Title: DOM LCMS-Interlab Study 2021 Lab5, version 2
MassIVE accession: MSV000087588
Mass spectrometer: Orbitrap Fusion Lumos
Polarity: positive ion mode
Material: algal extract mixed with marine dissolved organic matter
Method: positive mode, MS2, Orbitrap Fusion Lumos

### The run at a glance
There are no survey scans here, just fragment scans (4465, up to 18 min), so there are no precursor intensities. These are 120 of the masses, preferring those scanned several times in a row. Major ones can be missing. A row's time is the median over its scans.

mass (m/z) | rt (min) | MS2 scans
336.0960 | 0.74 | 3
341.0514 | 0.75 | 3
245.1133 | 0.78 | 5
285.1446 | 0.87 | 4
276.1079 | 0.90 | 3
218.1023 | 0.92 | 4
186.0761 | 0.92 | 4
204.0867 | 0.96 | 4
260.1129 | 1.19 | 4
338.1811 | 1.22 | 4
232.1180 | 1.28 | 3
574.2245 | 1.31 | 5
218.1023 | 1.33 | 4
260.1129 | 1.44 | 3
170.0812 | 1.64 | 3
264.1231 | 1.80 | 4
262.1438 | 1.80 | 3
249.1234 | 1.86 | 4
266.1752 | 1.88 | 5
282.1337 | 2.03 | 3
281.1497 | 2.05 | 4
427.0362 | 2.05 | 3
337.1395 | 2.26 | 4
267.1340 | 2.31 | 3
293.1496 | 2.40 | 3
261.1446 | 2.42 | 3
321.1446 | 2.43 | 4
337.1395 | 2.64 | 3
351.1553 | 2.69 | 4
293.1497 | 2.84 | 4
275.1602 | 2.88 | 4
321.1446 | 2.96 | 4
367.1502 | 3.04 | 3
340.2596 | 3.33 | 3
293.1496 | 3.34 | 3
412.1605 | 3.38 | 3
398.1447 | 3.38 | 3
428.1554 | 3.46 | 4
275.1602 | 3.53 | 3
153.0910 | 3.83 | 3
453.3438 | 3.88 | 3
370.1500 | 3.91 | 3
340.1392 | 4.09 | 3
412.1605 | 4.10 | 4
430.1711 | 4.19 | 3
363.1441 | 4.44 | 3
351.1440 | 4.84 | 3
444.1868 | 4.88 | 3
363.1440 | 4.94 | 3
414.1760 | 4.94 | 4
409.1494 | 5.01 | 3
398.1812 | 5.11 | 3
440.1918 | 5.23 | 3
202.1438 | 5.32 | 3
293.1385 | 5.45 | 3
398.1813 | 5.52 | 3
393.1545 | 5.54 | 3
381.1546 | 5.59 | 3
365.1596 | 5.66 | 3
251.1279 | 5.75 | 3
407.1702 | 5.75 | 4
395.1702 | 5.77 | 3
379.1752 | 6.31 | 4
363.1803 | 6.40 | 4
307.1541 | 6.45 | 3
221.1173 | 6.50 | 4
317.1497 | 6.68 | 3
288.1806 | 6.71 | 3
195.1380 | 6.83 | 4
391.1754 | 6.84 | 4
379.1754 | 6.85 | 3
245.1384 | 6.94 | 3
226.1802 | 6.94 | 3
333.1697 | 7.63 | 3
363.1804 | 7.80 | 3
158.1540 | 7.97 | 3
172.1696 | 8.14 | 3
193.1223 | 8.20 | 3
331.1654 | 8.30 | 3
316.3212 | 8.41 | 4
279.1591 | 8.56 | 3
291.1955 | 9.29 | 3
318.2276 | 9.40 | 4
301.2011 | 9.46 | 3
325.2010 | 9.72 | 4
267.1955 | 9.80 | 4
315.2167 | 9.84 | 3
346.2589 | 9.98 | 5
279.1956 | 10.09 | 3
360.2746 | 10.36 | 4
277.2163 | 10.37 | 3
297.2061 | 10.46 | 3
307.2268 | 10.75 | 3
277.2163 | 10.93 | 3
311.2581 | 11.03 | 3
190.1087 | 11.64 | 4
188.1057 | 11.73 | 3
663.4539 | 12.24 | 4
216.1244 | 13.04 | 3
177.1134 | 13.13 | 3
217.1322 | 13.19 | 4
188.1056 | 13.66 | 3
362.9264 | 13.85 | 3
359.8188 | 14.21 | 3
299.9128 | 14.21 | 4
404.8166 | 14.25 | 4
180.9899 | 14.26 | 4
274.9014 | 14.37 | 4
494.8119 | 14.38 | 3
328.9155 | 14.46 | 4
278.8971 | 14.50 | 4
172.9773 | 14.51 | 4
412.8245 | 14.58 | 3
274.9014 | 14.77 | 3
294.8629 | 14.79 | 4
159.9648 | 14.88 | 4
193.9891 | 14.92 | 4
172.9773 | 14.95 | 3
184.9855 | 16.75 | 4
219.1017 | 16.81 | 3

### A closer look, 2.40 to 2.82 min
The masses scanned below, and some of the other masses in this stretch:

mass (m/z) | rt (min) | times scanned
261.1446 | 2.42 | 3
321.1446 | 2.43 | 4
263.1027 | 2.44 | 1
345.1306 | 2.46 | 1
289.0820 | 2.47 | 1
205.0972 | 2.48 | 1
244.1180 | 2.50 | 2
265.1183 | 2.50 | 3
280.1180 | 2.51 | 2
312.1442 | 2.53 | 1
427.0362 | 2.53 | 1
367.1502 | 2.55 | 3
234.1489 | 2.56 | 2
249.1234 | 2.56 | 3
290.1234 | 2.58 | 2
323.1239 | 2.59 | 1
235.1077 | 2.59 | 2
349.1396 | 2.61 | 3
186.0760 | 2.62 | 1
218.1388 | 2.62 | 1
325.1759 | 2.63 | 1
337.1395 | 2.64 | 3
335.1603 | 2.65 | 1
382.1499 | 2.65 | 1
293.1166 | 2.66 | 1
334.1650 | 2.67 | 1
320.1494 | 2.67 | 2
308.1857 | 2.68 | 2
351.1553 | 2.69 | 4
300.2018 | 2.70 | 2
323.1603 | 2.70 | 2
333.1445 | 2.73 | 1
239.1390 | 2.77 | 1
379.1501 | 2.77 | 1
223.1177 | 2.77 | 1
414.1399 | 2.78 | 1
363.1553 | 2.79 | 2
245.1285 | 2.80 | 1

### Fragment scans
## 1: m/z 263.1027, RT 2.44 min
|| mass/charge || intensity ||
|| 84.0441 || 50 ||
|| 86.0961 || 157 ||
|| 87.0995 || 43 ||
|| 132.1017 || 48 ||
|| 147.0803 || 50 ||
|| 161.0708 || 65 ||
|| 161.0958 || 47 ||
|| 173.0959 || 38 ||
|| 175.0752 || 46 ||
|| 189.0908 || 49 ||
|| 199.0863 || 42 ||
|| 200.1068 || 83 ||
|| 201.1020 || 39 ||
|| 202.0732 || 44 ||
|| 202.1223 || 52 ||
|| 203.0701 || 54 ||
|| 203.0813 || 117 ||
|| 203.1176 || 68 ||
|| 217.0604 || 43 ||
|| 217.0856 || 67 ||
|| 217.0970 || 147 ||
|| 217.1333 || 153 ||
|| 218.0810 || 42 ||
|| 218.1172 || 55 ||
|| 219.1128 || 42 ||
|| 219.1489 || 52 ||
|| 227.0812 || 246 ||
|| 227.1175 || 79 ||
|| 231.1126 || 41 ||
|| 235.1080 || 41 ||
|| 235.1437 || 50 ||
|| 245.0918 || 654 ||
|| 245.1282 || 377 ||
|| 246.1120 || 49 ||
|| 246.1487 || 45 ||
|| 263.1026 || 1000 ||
Neutral losses: H2O to 245.0918, 2 H2O to 227.0812, CH2O2 to 217.0970, C2H4O2 to 203.0813. Best ion formula, uncertain: C13H15N2O4+. May be an in-source fragment.

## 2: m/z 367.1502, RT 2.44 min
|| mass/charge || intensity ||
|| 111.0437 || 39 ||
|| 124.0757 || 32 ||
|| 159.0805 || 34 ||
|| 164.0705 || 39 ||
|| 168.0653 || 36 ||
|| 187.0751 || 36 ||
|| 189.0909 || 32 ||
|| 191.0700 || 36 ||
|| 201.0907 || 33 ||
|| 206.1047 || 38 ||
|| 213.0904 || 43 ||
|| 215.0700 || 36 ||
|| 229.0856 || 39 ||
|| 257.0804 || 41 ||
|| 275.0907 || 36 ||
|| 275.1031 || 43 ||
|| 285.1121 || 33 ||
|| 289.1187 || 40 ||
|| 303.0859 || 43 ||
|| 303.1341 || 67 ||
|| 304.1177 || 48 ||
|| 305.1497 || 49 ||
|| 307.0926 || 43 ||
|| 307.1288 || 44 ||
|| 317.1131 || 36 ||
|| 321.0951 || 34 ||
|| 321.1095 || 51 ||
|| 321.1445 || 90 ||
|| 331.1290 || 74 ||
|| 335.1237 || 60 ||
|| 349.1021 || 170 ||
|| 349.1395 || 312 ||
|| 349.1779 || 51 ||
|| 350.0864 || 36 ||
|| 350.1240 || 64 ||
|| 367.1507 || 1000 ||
Neutral losses: H2O to 349.1395, 2 H2O to 331.1290, CH2O2 to 321.1445, CH2O2 + H2O to 303.1341. Best ion formula, uncertain: C17H23N2O7+.

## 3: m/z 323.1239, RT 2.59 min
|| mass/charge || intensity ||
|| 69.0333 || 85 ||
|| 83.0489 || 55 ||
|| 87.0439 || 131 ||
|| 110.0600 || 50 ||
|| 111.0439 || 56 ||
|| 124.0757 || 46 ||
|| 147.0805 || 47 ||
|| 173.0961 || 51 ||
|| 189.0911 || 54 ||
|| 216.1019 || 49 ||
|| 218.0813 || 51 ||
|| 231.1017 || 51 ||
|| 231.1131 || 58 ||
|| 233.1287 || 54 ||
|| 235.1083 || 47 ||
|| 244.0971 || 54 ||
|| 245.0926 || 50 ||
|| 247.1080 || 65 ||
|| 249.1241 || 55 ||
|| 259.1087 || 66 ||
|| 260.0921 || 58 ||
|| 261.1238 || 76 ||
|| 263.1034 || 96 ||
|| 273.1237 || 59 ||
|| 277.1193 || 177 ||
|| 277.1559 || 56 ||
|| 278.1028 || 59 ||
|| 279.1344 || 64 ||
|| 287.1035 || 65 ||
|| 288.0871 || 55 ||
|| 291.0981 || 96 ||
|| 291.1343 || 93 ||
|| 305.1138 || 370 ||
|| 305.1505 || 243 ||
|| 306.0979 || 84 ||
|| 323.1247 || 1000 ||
Neutral losses: NH3 to 306.0979, H2O to 305.1138, CH4O to 291.0981, C2H4O2 to 263.1034. Fragment formulas: 261.1238 C14H17N2O3+, 260.0921 C14H14NO4+, 247.1080 C13H15N2O3+, 231.1131 C13H15N2O2+, 87.0439 C4H7O2+, 69.0333 C4H5O+. The ion is C15H19N2O6+.

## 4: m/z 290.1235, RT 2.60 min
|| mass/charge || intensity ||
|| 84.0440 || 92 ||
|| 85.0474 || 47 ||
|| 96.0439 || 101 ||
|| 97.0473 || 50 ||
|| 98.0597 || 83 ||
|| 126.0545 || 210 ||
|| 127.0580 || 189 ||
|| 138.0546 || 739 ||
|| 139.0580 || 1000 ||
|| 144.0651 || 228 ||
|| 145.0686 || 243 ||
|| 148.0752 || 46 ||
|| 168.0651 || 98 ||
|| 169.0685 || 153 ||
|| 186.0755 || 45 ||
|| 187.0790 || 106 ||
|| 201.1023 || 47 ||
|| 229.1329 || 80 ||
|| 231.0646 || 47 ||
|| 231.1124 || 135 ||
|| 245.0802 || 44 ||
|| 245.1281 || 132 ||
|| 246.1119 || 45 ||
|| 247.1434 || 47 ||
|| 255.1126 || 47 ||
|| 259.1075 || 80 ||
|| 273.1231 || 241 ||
Neutral losses: C6H10O4 to 144.0651. Fragments: 168.0651 C8H10NO3+, 144.0651 C6H10NO3+, 138.0546 C7H8NO2+, 126.0545 C6H8NO2+, 96.0439 C5H6NO+, 84.0440 C4H6NO+. Best ion formula, uncertain: C12H20NO7+. Much of the strong signal is not assigned to this ion.

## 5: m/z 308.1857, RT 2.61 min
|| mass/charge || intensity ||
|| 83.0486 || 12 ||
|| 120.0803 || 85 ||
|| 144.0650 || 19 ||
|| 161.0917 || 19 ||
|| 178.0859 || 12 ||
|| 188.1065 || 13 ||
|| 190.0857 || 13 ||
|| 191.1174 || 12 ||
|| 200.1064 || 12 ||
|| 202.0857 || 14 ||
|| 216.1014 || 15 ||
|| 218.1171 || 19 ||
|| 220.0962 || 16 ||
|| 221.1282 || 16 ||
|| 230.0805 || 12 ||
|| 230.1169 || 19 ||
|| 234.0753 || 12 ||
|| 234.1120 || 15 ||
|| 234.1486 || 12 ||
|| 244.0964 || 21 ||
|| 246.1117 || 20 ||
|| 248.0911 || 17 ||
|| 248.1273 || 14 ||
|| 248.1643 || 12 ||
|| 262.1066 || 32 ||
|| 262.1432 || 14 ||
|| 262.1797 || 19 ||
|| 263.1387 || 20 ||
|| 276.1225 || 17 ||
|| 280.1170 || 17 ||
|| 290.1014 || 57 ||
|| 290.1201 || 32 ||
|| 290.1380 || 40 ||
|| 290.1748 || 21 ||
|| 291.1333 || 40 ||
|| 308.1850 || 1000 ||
Neutral losses: H2O to 290.1748, CH2O2 to 262.1797, C2H6O to 262.1432, C2H4O2 to 248.1643. Fragment formulas: 290.1748 C17H24NO3+, 262.1797 C16H24NO2+, 246.1117 C14H16NO3+, 230.1169 C14H16NO2+, 144.0650 C6H10NO3+, 120.0803 C8H10N+. Best ion formula, uncertain: C17H26NO4+.

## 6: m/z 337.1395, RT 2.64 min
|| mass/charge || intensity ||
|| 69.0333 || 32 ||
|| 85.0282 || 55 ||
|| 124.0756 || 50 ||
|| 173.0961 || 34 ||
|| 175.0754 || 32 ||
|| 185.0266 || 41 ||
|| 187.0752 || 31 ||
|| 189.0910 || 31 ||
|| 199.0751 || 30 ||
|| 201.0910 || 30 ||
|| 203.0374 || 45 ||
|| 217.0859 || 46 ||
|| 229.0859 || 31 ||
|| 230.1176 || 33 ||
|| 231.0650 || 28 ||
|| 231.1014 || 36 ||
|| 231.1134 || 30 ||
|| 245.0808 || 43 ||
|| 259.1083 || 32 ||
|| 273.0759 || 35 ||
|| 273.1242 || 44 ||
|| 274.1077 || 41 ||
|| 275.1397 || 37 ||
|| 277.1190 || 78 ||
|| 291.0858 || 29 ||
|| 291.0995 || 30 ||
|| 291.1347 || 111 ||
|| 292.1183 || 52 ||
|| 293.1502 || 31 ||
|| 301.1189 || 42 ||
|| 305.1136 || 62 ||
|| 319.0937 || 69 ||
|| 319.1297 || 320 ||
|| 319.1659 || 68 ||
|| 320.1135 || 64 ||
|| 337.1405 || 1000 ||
Neutral losses: CH4O to 305.1136, 2 H2O to 301.1189, CH3NO to 292.1183. Fragments: 292.1183 C15H18NO5+, 85.0282 C4H5O2+. Best ion formula, uncertain: C16H21N2O6+.

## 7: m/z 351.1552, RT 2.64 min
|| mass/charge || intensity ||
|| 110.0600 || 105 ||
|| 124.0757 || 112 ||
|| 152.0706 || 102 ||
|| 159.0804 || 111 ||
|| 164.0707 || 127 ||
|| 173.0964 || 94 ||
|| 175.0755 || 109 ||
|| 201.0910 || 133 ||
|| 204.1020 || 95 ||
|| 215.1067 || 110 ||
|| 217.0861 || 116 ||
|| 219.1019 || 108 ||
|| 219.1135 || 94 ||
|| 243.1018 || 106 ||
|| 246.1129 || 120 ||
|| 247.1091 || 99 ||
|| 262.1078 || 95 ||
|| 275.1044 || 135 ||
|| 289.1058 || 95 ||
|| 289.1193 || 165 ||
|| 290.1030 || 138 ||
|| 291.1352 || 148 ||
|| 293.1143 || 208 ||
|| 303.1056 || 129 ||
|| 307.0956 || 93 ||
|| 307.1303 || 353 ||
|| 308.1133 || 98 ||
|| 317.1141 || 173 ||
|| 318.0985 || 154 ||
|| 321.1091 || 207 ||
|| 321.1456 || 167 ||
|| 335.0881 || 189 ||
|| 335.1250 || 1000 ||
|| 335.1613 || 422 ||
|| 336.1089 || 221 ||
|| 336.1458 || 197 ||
The ion is C17H23N2O6+. This scan alone may not settle the call.

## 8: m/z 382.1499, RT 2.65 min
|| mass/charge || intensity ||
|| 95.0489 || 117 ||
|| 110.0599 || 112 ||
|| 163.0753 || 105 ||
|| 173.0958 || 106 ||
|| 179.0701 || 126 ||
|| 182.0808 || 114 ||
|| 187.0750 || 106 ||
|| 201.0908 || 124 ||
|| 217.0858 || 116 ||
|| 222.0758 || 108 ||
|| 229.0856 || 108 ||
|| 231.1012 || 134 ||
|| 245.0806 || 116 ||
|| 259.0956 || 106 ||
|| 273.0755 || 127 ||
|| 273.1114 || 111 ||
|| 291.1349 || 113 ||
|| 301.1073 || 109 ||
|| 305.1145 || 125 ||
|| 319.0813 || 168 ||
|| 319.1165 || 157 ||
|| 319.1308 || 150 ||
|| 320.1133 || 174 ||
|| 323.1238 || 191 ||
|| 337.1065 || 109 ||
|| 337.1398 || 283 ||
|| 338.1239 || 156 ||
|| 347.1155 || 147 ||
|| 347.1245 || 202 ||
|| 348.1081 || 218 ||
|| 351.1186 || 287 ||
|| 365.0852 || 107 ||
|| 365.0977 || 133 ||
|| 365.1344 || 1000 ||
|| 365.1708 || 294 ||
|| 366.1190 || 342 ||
Neutral losses: C8H13NO5 to 179.0701. Best ion formula, uncertain: C18H24NO8+.

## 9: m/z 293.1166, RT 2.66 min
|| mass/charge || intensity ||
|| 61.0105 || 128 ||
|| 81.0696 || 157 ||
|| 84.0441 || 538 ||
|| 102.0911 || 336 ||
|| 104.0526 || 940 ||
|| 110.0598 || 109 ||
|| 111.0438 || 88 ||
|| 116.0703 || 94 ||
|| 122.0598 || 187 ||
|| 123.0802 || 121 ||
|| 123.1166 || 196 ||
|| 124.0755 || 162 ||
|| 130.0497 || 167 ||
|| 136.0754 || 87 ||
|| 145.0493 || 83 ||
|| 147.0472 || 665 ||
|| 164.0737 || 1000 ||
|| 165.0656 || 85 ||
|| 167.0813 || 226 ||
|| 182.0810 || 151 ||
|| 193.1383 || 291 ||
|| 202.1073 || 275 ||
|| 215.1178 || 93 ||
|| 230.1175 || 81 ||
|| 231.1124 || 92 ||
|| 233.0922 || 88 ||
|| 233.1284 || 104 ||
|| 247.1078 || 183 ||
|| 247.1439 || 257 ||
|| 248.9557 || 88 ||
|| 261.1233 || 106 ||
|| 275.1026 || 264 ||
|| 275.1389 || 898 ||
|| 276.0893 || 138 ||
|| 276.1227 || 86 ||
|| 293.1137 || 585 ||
Likely formula C11H20N2O5S ([M+H]+, ion C11H21N2O5S+). Class: Carboxylic acids and derivatives.
Structure candidates for C11H20N2O5S [M+H]+, most likely first: COC(=O)C(CCSC)NC(=O)CCC(N)C(=O)O (in silico), p=0.16 | not listed, p=0.84

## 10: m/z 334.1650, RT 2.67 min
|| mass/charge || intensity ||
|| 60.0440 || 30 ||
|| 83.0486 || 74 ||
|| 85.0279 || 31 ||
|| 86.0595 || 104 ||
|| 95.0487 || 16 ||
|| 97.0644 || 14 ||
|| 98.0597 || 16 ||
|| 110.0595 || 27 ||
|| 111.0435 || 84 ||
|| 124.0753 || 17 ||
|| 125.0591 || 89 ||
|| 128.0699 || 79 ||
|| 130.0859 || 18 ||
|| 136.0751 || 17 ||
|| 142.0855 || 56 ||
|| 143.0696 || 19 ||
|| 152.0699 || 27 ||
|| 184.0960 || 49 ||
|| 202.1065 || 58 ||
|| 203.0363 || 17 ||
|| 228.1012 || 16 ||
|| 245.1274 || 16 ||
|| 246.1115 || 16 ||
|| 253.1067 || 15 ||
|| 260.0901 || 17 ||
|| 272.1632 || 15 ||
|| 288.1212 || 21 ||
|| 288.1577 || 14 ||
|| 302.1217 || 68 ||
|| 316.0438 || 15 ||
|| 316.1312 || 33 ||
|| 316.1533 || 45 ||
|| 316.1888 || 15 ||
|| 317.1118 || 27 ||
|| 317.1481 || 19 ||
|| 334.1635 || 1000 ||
Likely formula C18H23NO5 ([M+H]+, ion C18H24NO5+).

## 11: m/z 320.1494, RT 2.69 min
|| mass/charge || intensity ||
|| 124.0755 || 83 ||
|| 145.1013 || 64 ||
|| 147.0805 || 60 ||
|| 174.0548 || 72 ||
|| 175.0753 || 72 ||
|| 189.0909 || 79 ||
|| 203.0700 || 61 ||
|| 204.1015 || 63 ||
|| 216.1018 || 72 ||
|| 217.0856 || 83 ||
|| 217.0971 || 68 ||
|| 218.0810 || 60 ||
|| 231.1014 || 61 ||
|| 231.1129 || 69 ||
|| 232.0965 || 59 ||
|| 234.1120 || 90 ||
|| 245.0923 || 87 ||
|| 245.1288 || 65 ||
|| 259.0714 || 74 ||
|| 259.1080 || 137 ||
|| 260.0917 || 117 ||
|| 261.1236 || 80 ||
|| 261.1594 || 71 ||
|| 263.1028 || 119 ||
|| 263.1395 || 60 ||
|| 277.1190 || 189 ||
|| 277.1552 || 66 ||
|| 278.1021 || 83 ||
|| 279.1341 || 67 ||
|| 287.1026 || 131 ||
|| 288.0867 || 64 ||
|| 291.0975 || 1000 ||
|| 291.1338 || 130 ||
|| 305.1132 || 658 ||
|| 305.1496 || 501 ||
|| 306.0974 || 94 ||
The ion is C17H22NO5+. This scan alone may not settle the call. Much of the strong signal is not assigned to this ion.

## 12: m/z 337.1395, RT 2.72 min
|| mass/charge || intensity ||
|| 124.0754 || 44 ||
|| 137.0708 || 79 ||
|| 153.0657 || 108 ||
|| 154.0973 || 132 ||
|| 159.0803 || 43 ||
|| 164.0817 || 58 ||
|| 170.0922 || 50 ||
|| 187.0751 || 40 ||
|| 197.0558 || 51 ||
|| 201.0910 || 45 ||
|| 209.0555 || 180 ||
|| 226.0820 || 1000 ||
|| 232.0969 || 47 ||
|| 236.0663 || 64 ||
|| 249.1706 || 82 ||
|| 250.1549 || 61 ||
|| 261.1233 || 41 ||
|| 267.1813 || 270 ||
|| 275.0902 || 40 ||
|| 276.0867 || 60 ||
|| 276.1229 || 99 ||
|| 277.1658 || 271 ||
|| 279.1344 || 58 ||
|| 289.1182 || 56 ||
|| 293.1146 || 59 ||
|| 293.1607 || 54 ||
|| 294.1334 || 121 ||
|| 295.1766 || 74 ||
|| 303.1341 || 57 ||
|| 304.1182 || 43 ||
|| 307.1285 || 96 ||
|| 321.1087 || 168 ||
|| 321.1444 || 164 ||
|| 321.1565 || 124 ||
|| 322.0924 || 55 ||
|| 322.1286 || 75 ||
Neutral losses: HNCO to 294.1334. Best ion formula, uncertain: C16H21N2O6+. This scan alone may not settle the call.

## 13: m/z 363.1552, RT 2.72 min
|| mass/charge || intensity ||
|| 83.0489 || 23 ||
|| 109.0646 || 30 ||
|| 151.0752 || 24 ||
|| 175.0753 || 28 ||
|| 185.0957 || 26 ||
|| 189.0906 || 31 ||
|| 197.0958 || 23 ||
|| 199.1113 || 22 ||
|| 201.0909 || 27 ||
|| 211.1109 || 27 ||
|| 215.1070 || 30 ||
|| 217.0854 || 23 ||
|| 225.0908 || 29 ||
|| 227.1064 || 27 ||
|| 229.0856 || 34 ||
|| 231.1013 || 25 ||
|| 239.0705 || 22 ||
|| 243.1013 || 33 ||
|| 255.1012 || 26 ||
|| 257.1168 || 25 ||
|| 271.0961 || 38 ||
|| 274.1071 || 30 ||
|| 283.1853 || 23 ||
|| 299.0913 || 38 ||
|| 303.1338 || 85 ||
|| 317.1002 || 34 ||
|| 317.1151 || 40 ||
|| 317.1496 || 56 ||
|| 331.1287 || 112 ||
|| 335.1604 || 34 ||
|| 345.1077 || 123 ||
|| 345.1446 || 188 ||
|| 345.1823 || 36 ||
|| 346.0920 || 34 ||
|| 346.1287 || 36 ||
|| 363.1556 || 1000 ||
Neutral losses: H2O to 345.1446, CH4O to 331.1287, CH2O2 to 317.1496, C2H4O2 to 303.1338. The ion is C18H23N2O6+. This scan alone may not settle the call.

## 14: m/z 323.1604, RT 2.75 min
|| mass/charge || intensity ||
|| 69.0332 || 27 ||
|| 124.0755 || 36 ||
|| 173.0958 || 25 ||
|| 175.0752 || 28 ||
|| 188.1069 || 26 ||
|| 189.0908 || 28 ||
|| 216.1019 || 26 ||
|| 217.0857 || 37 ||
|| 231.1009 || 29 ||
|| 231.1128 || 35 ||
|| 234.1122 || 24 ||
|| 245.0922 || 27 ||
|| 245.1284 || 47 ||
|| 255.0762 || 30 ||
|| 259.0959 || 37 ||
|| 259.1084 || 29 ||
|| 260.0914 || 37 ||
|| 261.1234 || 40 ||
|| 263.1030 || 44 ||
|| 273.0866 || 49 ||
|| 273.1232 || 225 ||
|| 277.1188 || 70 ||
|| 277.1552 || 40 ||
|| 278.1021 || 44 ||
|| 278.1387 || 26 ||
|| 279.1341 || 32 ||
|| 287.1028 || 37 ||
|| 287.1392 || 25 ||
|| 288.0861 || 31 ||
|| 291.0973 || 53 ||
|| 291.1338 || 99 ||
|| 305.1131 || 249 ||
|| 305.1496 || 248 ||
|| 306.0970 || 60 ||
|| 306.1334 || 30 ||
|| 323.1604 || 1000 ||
Neutral losses: H2O to 305.1496, CH4O to 291.1338, C2H7N to 278.1021, C2H6O to 277.1188. Best ion formula, uncertain: C16H23N2O5+.

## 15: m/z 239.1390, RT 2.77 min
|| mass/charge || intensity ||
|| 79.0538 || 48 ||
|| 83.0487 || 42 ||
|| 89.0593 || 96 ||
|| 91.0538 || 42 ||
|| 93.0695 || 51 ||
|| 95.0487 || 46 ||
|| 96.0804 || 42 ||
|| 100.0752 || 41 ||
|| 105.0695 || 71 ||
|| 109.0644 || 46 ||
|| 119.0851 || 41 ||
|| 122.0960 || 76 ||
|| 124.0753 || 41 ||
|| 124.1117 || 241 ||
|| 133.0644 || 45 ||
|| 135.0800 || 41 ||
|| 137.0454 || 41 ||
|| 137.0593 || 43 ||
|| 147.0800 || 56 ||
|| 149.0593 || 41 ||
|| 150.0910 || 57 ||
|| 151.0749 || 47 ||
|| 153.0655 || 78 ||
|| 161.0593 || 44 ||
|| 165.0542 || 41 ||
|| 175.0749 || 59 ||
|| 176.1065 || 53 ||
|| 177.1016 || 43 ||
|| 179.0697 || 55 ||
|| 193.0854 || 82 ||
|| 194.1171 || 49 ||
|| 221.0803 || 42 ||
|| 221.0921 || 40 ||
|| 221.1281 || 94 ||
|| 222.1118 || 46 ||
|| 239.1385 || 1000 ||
Likely formula C12H18N2O3 ([M+H]+, ion C12H19N2O3+).

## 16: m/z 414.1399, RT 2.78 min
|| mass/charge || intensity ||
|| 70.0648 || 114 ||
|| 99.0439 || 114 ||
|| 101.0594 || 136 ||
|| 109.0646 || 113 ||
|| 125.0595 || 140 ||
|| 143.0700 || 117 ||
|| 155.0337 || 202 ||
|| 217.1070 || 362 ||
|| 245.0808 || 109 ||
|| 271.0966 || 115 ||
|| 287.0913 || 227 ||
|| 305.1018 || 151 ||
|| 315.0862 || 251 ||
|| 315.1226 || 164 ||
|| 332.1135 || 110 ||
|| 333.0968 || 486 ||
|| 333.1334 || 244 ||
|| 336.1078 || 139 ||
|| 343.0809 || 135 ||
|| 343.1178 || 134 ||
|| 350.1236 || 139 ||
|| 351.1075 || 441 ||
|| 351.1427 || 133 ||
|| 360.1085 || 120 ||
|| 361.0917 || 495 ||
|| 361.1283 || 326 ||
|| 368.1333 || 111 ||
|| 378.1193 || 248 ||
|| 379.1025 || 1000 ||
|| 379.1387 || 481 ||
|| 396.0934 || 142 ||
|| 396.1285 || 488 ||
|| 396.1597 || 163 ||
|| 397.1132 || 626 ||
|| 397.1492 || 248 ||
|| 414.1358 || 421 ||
Fragments: 397.1132 C18H21O10+, 396.1285 C18H22NO9+, 379.1025 C18H19O9+, 361.0917 C18H17O8+, 351.1075 C17H19O8+, 333.0968 C17H17O7+. The ion is C18H24NO10+.

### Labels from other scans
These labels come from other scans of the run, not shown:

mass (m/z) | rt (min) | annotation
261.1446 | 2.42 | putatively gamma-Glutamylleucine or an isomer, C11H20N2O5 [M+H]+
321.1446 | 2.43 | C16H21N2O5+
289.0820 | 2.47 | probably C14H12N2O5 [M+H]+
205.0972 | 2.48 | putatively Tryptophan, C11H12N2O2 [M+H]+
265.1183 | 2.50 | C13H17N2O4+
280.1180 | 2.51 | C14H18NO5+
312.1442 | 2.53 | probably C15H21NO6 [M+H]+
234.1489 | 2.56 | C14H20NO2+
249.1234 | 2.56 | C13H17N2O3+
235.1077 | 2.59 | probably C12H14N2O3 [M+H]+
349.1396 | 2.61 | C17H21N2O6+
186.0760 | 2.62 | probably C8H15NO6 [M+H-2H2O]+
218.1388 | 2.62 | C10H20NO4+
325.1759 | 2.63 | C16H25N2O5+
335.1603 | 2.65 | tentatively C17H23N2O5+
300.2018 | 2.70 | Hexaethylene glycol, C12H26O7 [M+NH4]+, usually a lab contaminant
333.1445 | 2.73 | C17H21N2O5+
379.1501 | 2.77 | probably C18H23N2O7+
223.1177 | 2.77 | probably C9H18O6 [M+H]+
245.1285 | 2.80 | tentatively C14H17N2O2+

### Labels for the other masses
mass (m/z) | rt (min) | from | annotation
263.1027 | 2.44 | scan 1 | tentatively C13H15N2O4+
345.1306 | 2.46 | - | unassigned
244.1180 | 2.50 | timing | probably [M+H-NH3]+ of the molecule that gives 261.1446 (putatively gamma-Glutamylleucine or an isomer)
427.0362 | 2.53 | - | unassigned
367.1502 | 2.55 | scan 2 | tentatively C17H23N2O7+
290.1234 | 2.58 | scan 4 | tentatively C12H20NO7+ (the spectrum may be mixed)
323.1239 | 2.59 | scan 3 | probably C15H19N2O6+
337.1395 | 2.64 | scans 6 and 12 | tentatively C16H21N2O6+
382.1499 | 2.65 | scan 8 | tentatively C18H24NO8+
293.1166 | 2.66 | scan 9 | probably C11H20N2O5S [M+H]+
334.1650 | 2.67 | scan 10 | probably C18H23NO5 [M+H]+
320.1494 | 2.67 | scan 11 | probably C17H22NO5+ (the spectrum may be mixed)
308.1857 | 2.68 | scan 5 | tentatively C17H26NO4+
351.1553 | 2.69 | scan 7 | probably C17H23N2O6+
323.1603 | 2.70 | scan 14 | tentatively C16H23N2O5+
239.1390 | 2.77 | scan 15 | probably C12H18N2O3 [M+H]+
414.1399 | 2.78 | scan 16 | C18H24NO10+
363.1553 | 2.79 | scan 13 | probably C18H23N2O6+

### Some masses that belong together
- At 2.42 min, 2 masses probably come from one molecule, putatively gamma-Glutamylleucine or an isomer (C11H20N2O5): 261.1446 [M+H]+ and 244.1180 [M+H-NH3]+.